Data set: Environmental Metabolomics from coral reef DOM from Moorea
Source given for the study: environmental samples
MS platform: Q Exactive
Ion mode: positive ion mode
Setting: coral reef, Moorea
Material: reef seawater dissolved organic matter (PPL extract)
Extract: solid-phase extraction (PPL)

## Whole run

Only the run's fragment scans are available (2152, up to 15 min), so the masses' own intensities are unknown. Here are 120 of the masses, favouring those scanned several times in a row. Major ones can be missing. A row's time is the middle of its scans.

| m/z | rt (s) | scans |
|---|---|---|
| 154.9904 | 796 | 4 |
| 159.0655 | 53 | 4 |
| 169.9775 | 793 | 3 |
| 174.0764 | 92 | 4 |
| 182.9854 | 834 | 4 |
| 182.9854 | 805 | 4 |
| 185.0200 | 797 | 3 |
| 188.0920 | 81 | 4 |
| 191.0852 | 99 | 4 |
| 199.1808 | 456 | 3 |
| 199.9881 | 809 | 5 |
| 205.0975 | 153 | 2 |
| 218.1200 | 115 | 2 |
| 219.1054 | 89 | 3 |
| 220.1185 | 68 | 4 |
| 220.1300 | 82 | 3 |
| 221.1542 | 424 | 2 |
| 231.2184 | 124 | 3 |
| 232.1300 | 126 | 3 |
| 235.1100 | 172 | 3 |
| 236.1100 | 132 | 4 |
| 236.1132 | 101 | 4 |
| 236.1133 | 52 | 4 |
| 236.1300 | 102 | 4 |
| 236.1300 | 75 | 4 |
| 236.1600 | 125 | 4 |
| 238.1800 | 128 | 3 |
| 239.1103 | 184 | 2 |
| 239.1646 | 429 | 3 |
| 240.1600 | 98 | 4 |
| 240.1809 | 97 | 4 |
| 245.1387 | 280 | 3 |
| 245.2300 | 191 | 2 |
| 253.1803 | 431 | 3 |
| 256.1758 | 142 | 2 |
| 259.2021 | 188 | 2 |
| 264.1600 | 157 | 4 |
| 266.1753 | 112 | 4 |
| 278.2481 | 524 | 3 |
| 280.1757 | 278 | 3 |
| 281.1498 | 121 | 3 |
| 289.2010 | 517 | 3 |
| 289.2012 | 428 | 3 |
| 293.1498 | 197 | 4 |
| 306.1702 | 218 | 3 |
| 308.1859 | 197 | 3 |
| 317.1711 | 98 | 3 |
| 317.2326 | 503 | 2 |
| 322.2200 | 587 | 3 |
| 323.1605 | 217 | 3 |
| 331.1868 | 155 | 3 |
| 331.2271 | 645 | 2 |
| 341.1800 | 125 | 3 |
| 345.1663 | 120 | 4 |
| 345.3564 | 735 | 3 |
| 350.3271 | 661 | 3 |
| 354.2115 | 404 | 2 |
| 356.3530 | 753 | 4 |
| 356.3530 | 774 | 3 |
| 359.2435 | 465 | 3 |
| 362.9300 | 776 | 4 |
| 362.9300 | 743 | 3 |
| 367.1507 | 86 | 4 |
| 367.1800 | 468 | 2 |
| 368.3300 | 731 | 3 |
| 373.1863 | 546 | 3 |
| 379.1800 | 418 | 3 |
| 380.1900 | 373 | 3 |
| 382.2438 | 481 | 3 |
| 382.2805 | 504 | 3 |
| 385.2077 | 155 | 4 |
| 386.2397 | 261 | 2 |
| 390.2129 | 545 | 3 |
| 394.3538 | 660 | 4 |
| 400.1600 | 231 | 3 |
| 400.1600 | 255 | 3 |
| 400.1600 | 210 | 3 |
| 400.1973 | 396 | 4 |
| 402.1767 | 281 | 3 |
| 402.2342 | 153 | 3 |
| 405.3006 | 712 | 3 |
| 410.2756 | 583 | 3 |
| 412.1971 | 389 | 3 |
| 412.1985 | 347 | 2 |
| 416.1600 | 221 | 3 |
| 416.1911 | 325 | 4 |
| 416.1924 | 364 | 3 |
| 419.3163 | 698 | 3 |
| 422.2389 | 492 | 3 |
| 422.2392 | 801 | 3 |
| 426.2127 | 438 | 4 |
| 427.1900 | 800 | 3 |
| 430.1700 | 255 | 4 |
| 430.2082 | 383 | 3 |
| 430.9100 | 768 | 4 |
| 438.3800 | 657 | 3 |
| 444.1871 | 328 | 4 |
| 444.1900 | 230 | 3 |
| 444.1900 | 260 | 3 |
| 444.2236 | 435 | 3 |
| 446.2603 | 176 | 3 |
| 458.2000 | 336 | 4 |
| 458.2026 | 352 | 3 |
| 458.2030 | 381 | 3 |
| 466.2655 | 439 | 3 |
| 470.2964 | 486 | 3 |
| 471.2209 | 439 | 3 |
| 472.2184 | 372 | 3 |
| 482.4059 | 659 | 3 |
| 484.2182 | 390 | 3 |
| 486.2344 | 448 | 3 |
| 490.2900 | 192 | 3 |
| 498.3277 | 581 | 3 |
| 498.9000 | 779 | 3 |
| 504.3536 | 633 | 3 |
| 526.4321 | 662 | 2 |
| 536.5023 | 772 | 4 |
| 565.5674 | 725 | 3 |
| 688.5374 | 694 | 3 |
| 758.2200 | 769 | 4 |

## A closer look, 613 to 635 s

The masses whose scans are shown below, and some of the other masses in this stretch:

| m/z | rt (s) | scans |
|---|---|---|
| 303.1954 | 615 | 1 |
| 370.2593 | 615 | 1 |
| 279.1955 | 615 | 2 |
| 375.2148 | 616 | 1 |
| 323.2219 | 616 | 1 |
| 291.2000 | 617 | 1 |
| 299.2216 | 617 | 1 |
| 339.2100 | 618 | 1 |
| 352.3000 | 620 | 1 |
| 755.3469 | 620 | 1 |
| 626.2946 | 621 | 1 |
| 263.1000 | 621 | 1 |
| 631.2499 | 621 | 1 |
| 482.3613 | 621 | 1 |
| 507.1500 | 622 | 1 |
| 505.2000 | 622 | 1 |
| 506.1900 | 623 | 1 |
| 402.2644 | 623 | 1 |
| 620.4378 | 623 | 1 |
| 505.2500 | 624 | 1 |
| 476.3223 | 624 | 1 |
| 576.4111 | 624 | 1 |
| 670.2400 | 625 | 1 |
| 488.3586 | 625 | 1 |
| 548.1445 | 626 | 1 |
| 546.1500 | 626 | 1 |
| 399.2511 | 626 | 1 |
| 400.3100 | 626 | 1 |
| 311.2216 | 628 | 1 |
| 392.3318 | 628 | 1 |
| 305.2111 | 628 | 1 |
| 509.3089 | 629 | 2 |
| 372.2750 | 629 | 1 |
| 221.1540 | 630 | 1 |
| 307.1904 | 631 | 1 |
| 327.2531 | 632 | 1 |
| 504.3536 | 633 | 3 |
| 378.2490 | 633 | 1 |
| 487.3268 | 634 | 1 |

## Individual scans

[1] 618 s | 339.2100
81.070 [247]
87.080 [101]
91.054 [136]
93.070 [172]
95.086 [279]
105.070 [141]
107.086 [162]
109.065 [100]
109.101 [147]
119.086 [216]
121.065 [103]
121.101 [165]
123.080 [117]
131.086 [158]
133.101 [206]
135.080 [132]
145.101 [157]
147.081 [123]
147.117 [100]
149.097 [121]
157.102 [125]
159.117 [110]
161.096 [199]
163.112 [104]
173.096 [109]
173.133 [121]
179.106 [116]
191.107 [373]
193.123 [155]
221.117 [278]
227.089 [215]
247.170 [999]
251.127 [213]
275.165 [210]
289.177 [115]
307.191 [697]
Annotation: Small ions: 173.133 C13H17+, 163.112 C11H15O+, 159.117 C12H15+, 157.102 C12H13+, 149.097 C10H13O+, 147.117 C11H15+, 145.101 C11H13+, 135.080 C9H11O+, 133.101 C10H13+, 131.086 C10H11+, 123.080 C8H11O+, 121.101 C9H13+, 121.065 C8H9O+, 119.086 C9H11+, 109.101 C8H13+, 109.065 C7H9O+, 107.086 C8H11+, 105.070 C8H9+, 95.086 C7H11+, 93.070 C7H9+, 91.054 C7H7+, 87.080 C5H11O+, 81.070 C6H9+.

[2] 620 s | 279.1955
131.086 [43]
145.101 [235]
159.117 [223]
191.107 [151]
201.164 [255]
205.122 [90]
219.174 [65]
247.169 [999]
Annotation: Composition C17H27O3+; not identified further. (p = 1.00).
Fragment ions:
131.086 C10H11+ loss of C7H16O3
145.101 C11H13+ loss of C6H14O3
159.117 C12H15+ loss of C5H12O3
191.107 C12H15O2+ loss of C5H12O
201.164 C15H21+ loss of C2H6O3
205.122 C13H17O2+ loss of C4H10O
219.174 C15H23O+ loss of C2H4O2
247.169 C16H23O2+ loss of CH4O

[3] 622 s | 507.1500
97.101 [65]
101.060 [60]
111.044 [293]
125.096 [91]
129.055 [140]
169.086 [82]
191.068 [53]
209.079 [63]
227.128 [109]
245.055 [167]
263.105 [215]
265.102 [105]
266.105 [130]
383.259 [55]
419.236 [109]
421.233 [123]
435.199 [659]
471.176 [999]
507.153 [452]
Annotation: Small ions: 129.055 C6H9O3+, 125.096 C8H13O+, 111.044 C6H7O2+, 101.060 C5H9O2+, 97.101 C7H13+.

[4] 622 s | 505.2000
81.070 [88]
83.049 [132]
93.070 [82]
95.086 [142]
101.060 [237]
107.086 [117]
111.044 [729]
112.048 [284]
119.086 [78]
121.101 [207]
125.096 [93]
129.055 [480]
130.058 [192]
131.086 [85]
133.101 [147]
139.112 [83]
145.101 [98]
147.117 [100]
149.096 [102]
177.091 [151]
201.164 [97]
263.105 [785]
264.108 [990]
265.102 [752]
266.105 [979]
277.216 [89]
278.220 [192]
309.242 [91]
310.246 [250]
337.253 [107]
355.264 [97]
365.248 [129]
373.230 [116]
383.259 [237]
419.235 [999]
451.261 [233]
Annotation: Small ions: 149.096 C10H13O+, 147.117 C11H15+, 145.101 C11H13+, 139.112 C9H15O+, 133.101 C10H13+, 131.086 C10H11+, 129.055 C6H9O3+, 125.096 C8H13O+, 121.101 C9H13+, 119.086 C9H11+, 111.044 C6H7O2+, 107.086 C8H11+, 101.060 C5H9O2+, 95.086 C7H11+, 93.070 C7H9+, 83.049 C5H7O+, 81.070 C6H9+.

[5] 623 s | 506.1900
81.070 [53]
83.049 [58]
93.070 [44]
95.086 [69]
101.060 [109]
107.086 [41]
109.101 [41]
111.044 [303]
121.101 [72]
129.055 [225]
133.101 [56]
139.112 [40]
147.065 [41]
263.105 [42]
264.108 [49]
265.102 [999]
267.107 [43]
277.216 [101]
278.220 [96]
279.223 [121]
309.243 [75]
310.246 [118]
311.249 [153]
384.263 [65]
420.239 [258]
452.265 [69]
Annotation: Small ions: 133.101 C10H13+, 129.055 C6H9O3+, 121.101 C9H13+, 111.044 C6H7O2+, 101.060 C5H9O2+, 95.086 C7H11+, 83.049 C5H7O+, 81.070 C6H9+.

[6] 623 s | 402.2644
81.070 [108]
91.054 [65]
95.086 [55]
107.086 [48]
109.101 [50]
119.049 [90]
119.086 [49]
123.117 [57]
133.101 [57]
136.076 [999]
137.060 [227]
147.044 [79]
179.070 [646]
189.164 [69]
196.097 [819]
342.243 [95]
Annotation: Composition C24H36NO4+; not identified further. (p = 0.99). Class: Carboxylic acids and derivatives.
Fragment ions:
81.070 C6H9+
91.054 C7H7+
95.086 C7H11+
107.086 C8H11+
109.101 C8H13+
119.049 C8H7O+
119.086 C9H11+
123.117 C9H15+
133.101 C10H13+
136.076 C8H10NO+
137.060 C8H9O2+
147.044 C9H7O2+
179.070 C10H11O3+
189.164 C14H21+
196.097 C10H14NO3+
342.243 C22H32NO2+ loss of C2H4O2

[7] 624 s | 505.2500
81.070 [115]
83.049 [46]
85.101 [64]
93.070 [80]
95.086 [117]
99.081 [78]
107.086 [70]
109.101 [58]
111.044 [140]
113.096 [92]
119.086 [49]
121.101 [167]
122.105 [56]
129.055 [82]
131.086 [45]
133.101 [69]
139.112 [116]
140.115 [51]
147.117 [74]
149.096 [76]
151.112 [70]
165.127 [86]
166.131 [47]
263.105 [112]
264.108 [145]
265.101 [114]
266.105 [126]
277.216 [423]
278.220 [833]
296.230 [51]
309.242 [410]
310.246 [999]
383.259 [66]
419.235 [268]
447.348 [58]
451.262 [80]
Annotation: Small ions: 165.127 C11H17O+, 151.112 C10H15O+, 149.096 C10H13O+, 147.117 C11H15+, 139.112 C9H15O+, 133.101 C10H13+, 129.055 C6H9O3+, 121.101 C9H13+, 113.096 C7H13O+, 111.044 C6H7O2+, 109.101 C8H13+, 107.086 C8H11+, 99.081 C6H11O+, 95.086 C7H11+, 93.070 C7H9+, 85.101 C6H13+, 81.070 C6H9+.

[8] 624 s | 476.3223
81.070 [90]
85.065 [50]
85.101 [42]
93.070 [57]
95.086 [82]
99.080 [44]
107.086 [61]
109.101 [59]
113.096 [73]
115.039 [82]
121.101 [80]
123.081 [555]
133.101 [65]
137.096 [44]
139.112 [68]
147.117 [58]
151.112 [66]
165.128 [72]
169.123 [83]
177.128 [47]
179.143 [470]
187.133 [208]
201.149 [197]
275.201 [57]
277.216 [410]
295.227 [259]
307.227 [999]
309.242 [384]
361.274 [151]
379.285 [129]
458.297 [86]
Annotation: Tentative composition C24H46NO8+. This scan alone may not settle the call. (p = 0.62).
Fragment ions:
81.070 C6H9+
85.065 C5H9O+
85.101 C6H13+
93.070 C7H9+
95.086 C7H11+
99.080 C6H11O+
107.086 C8H11+
109.101 C8H13+
113.096 C7H13O+
115.039 C5H7O3+
121.101 C9H13+
123.081 C8H11O+
133.101 C10H13+
137.096 C9H13O+
139.112 C9H15O+
147.117 C11H15+
151.112 C10H15O+
165.128 C11H17O+
169.123 C10H17O2+
177.128 C12H17O+
179.143 C12H19O+
187.133 C10H19O3+
201.149 C11H21O3+
295.227 C18H31O3+ loss of C6H15NO5
309.242 C19H33O3+ loss of C5H13NO5
361.274 C23H37O3+
379.285 C23H39O4+

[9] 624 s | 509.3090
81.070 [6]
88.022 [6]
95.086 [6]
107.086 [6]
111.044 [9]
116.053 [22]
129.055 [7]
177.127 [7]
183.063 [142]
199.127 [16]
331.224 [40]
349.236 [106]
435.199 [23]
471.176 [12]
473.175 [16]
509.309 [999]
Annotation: Likely formula C26H46O8 ([M+Na]+, ion C26H46NaO8+). (p = 0.90).
Fragment ions:
81.070 C6H9+
95.086 C7H11+
107.086 C8H11+
111.044 C6H7O2+
129.055 C6H9O3+
177.127 C12H17O+
183.063 C7H12NaO4+
331.224 C19H32NaO3+ loss of C7H14O5
349.236 C19H34NaO4+ loss of C7H12O4
509.309 C26H46NaO8+ (precursor)

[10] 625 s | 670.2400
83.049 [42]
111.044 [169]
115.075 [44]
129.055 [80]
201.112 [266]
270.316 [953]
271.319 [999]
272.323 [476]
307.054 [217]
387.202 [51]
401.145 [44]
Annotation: Small ions: 129.055 C6H9O3+, 111.044 C6H7O2+.

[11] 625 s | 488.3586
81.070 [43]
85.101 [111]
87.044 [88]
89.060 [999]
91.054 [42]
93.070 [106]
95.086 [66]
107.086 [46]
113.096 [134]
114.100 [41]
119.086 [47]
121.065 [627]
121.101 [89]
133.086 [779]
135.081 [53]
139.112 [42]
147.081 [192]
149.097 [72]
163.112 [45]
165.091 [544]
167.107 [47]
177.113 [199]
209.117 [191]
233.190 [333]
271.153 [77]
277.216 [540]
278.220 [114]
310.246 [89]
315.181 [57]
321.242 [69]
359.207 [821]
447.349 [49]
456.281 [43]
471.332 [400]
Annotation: [M+NH4]+ of C26H46O7, probably CC(C)(C)CC(C)(C)c1ccc(OCCOCCOCCOCCOCCOCCO)cc1. (p = 0.76). Class: Benzene and substituted derivatives.
Structure candidates for C26H46O7 [M+NH4]+, most likely first:
CC(C)(C)CC(C)(C)c1ccc(OCCOCCOCCOCCOCCOCCO)cc1 0.76
not listed 0.24
Fragment ions:
81.070 C6H9+
85.101 C6H13+
87.044 C4H7O2+
91.054 C7H7+
93.070 C7H9+
95.086 C7H11+
107.086 C8H11+
113.096 C7H13O+
119.086 C9H11+
121.065 C8H9O+
121.101 C9H13+
135.081 C9H11O+
139.112 C9H15O+
147.081 C10H11O+
149.097 C10H13O+
163.112 C11H15O+
165.091 C10H13O2+
167.107 C10H15O2+
209.117 C12H17O3+
233.190 C16H25O+
271.153 C14H23O5+
315.181 C16H27O6+ loss of C10H23NO
359.207 C18H31O7+ loss of C8H19N
471.332 C26H47O7+ loss of NH3

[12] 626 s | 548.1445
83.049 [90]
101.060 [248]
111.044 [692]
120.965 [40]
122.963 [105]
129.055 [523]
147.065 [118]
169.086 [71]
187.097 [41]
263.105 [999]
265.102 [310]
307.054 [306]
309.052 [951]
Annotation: Small ions: 169.086 C9H13O3+, 147.065 C6H11O4+, 129.055 C6H9O3+, 111.044 C6H7O2+, 101.060 C5H9O2+, 83.049 C5H7O+.

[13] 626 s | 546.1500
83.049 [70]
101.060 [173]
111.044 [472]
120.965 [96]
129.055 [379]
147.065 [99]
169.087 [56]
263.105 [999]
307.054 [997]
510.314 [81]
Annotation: Small ions: 169.087 C9H13O3+, 147.065 C6H11O4+, 129.055 C6H9O3+, 111.044 C6H7O2+, 101.060 C5H9O2+, 83.049 C5H7O+.

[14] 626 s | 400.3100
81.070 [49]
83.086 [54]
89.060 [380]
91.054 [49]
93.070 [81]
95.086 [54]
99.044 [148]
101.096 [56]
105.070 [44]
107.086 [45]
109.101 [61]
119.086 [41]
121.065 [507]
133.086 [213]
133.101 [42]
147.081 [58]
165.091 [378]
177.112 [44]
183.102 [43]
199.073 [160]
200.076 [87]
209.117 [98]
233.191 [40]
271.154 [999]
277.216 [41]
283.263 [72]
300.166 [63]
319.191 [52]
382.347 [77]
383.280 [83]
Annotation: Small ions: 165.091 C10H13O2+, 133.086 C6H13O3+, 121.065 C8H9O+, 109.101 C8H13+, 101.096 C6H13O+, 99.044 C5H7O2+, 95.086 C7H11+, 93.070 C7H9+, 89.060 C4H9O2+, 83.086 C6H11+. Commonly read as 133.086 (polyethylene glycol unit), 89.060 (polyethylene glycol unit), though other structures fit.

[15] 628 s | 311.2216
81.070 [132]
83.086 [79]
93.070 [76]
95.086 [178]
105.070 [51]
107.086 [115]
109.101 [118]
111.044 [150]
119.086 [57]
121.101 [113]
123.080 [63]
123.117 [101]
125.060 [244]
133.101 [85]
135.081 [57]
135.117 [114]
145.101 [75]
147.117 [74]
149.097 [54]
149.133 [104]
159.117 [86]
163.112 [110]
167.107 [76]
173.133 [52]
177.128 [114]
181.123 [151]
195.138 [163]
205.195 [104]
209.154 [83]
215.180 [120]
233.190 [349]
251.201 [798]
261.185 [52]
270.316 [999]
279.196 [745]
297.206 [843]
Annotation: Likely formula C18H30O4 ([M+H]+, ion C18H31O4+). (p = 0.81).
Fragment ions:
81.070 C6H9+
83.086 C6H11+
93.070 C7H9+
95.086 C7H11+
105.070 C8H9+
107.086 C8H11+
109.101 C8H13+
111.044 C6H7O2+
119.086 C9H11+ loss of C9H20O4
121.101 C9H13+ loss of C9H18O4
123.080 C8H11O+ loss of C10H20O3
123.117 C9H15+ loss of C9H16O4
125.060 C7H9O2+ loss of C11H22O2
133.101 C10H13+ loss of C8H18O4
135.081 C9H11O+ loss of C9H20O3
135.117 C10H15+ loss of C8H16O4
145.101 C11H13+
147.117 C11H15+ loss of C7H16O4
149.097 C10H13O+ loss of C8H18O3
149.133 C11H17+ loss of C7H14O4
159.117 C12H15+
163.112 C11H15O+ loss of C7H16O3
167.107 C10H15O2+ loss of C8H16O2
177.128 C12H17O+ loss of C6H14O3
181.123 C11H17O2+ loss of C7H14O2
195.138 C12H19O2+ loss of C6H12O2
205.195 C15H25+ loss of C3H6O4
209.154 C13H21O2+ loss of C5H10O2
215.180 C16H23+
233.190 C16H25O+ loss of C2H6O3
251.201 C16H27O2+ loss of C2H4O2
261.185 C17H25O2+
279.196 C17H27O3+ loss of CH4O
297.206 C17H29O4+ loss of CH2

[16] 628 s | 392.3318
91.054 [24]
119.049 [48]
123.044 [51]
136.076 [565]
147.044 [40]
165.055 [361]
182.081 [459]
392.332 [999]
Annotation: Small ions: 136.076 C8H10NO+, 123.044 C7H7O2+. Commonly read as 136.076 (tyrosine immonium), though other structures fit.

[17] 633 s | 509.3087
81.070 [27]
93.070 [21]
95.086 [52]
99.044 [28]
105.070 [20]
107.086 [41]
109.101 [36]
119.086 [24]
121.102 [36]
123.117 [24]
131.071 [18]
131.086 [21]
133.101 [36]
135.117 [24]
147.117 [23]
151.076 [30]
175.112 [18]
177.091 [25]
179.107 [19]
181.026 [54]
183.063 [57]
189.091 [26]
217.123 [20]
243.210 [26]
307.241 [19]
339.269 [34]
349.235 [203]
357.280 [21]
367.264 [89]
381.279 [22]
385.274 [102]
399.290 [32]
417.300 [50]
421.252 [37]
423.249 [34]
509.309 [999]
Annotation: Likely formula C26H46O8 ([M+Na]+, ion C26H46NaO8+). This scan alone may not settle the call. (p = 0.78).
Fragment ions:
81.070 C6H9+
93.070 C7H9+
95.086 C7H11+
99.044 C5H7O2+
105.070 C8H9+
107.086 C8H11+
109.101 C8H13+
119.086 C9H11+
121.102 C9H13+
123.117 C9H15+
131.071 C6H11O3+
131.086 C10H11+
133.101 C10H13+
135.117 C10H15+
147.117 C11H15+
151.076 C9H11O2+
175.112 C12H15O+
177.091 C11H13O2+
179.107 C11H15O2+
183.063 C7H12NaO4+
189.091 C12H13O2+
217.123 C14H17O2+
243.210 C18H27+
339.269 C24H35O+
349.235 C19H34NaO4+ loss of C7H12O4
357.280 C24H37O2+
367.264 C25H35O2+
385.274 C25H37O3+
417.300 C26H41O4+
509.309 C26H46NaO8+ (precursor)

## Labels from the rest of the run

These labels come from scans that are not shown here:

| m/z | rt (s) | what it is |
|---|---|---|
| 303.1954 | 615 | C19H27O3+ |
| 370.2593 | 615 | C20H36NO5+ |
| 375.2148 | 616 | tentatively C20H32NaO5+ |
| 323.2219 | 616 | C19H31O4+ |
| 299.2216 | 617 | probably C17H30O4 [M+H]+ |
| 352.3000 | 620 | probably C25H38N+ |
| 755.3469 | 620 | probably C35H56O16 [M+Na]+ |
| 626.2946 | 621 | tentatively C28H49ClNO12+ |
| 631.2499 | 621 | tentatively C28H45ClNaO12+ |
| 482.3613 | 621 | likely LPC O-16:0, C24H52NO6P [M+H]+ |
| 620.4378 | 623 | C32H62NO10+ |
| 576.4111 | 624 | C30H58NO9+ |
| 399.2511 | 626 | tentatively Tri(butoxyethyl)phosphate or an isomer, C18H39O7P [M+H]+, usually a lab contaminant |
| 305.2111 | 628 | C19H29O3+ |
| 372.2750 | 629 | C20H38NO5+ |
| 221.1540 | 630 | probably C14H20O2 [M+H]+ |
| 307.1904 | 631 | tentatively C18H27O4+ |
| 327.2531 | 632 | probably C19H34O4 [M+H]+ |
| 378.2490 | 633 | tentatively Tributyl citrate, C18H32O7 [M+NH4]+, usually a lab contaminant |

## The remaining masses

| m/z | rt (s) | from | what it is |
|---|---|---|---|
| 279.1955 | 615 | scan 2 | C17H27O3+ |
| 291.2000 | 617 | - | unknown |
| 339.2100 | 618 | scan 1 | unknown |
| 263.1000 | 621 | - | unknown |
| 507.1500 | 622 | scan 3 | unknown |
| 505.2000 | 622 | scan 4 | unknown |
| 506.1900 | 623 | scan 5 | unknown |
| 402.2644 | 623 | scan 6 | C24H36NO4+ |
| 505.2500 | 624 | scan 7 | unknown |
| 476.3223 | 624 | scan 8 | tentatively C24H46NO8+ |
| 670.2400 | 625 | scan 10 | unknown |
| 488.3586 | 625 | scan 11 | likely CC(C)(C)CC(C)(C)c1ccc(OCCOCCOCCOCCOCCOCCO)cc1, C26H46O7 [M+NH4]+, usually a lab contaminant |
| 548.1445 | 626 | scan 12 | unknown |
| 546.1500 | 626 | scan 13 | unknown |
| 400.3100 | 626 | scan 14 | unknown |
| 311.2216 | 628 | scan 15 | probably C18H30O4 [M+H]+ |
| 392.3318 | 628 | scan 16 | unknown |
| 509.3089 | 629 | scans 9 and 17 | probably C26H46O8 [M+Na]+ |
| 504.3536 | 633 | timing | probably [M+NH4]+ of the molecule that gives 509.3089 (C26H46O8) |
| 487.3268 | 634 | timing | probably [M+H]+ of the molecule that gives 509.3089 (C26H46O8) |

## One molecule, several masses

- At 629 s, 3 masses probably come from one molecule, C26H46O8: 509.3089 [M+Na]+, 487.3268 [M+H]+ and 504.3536 [M+NH4]+.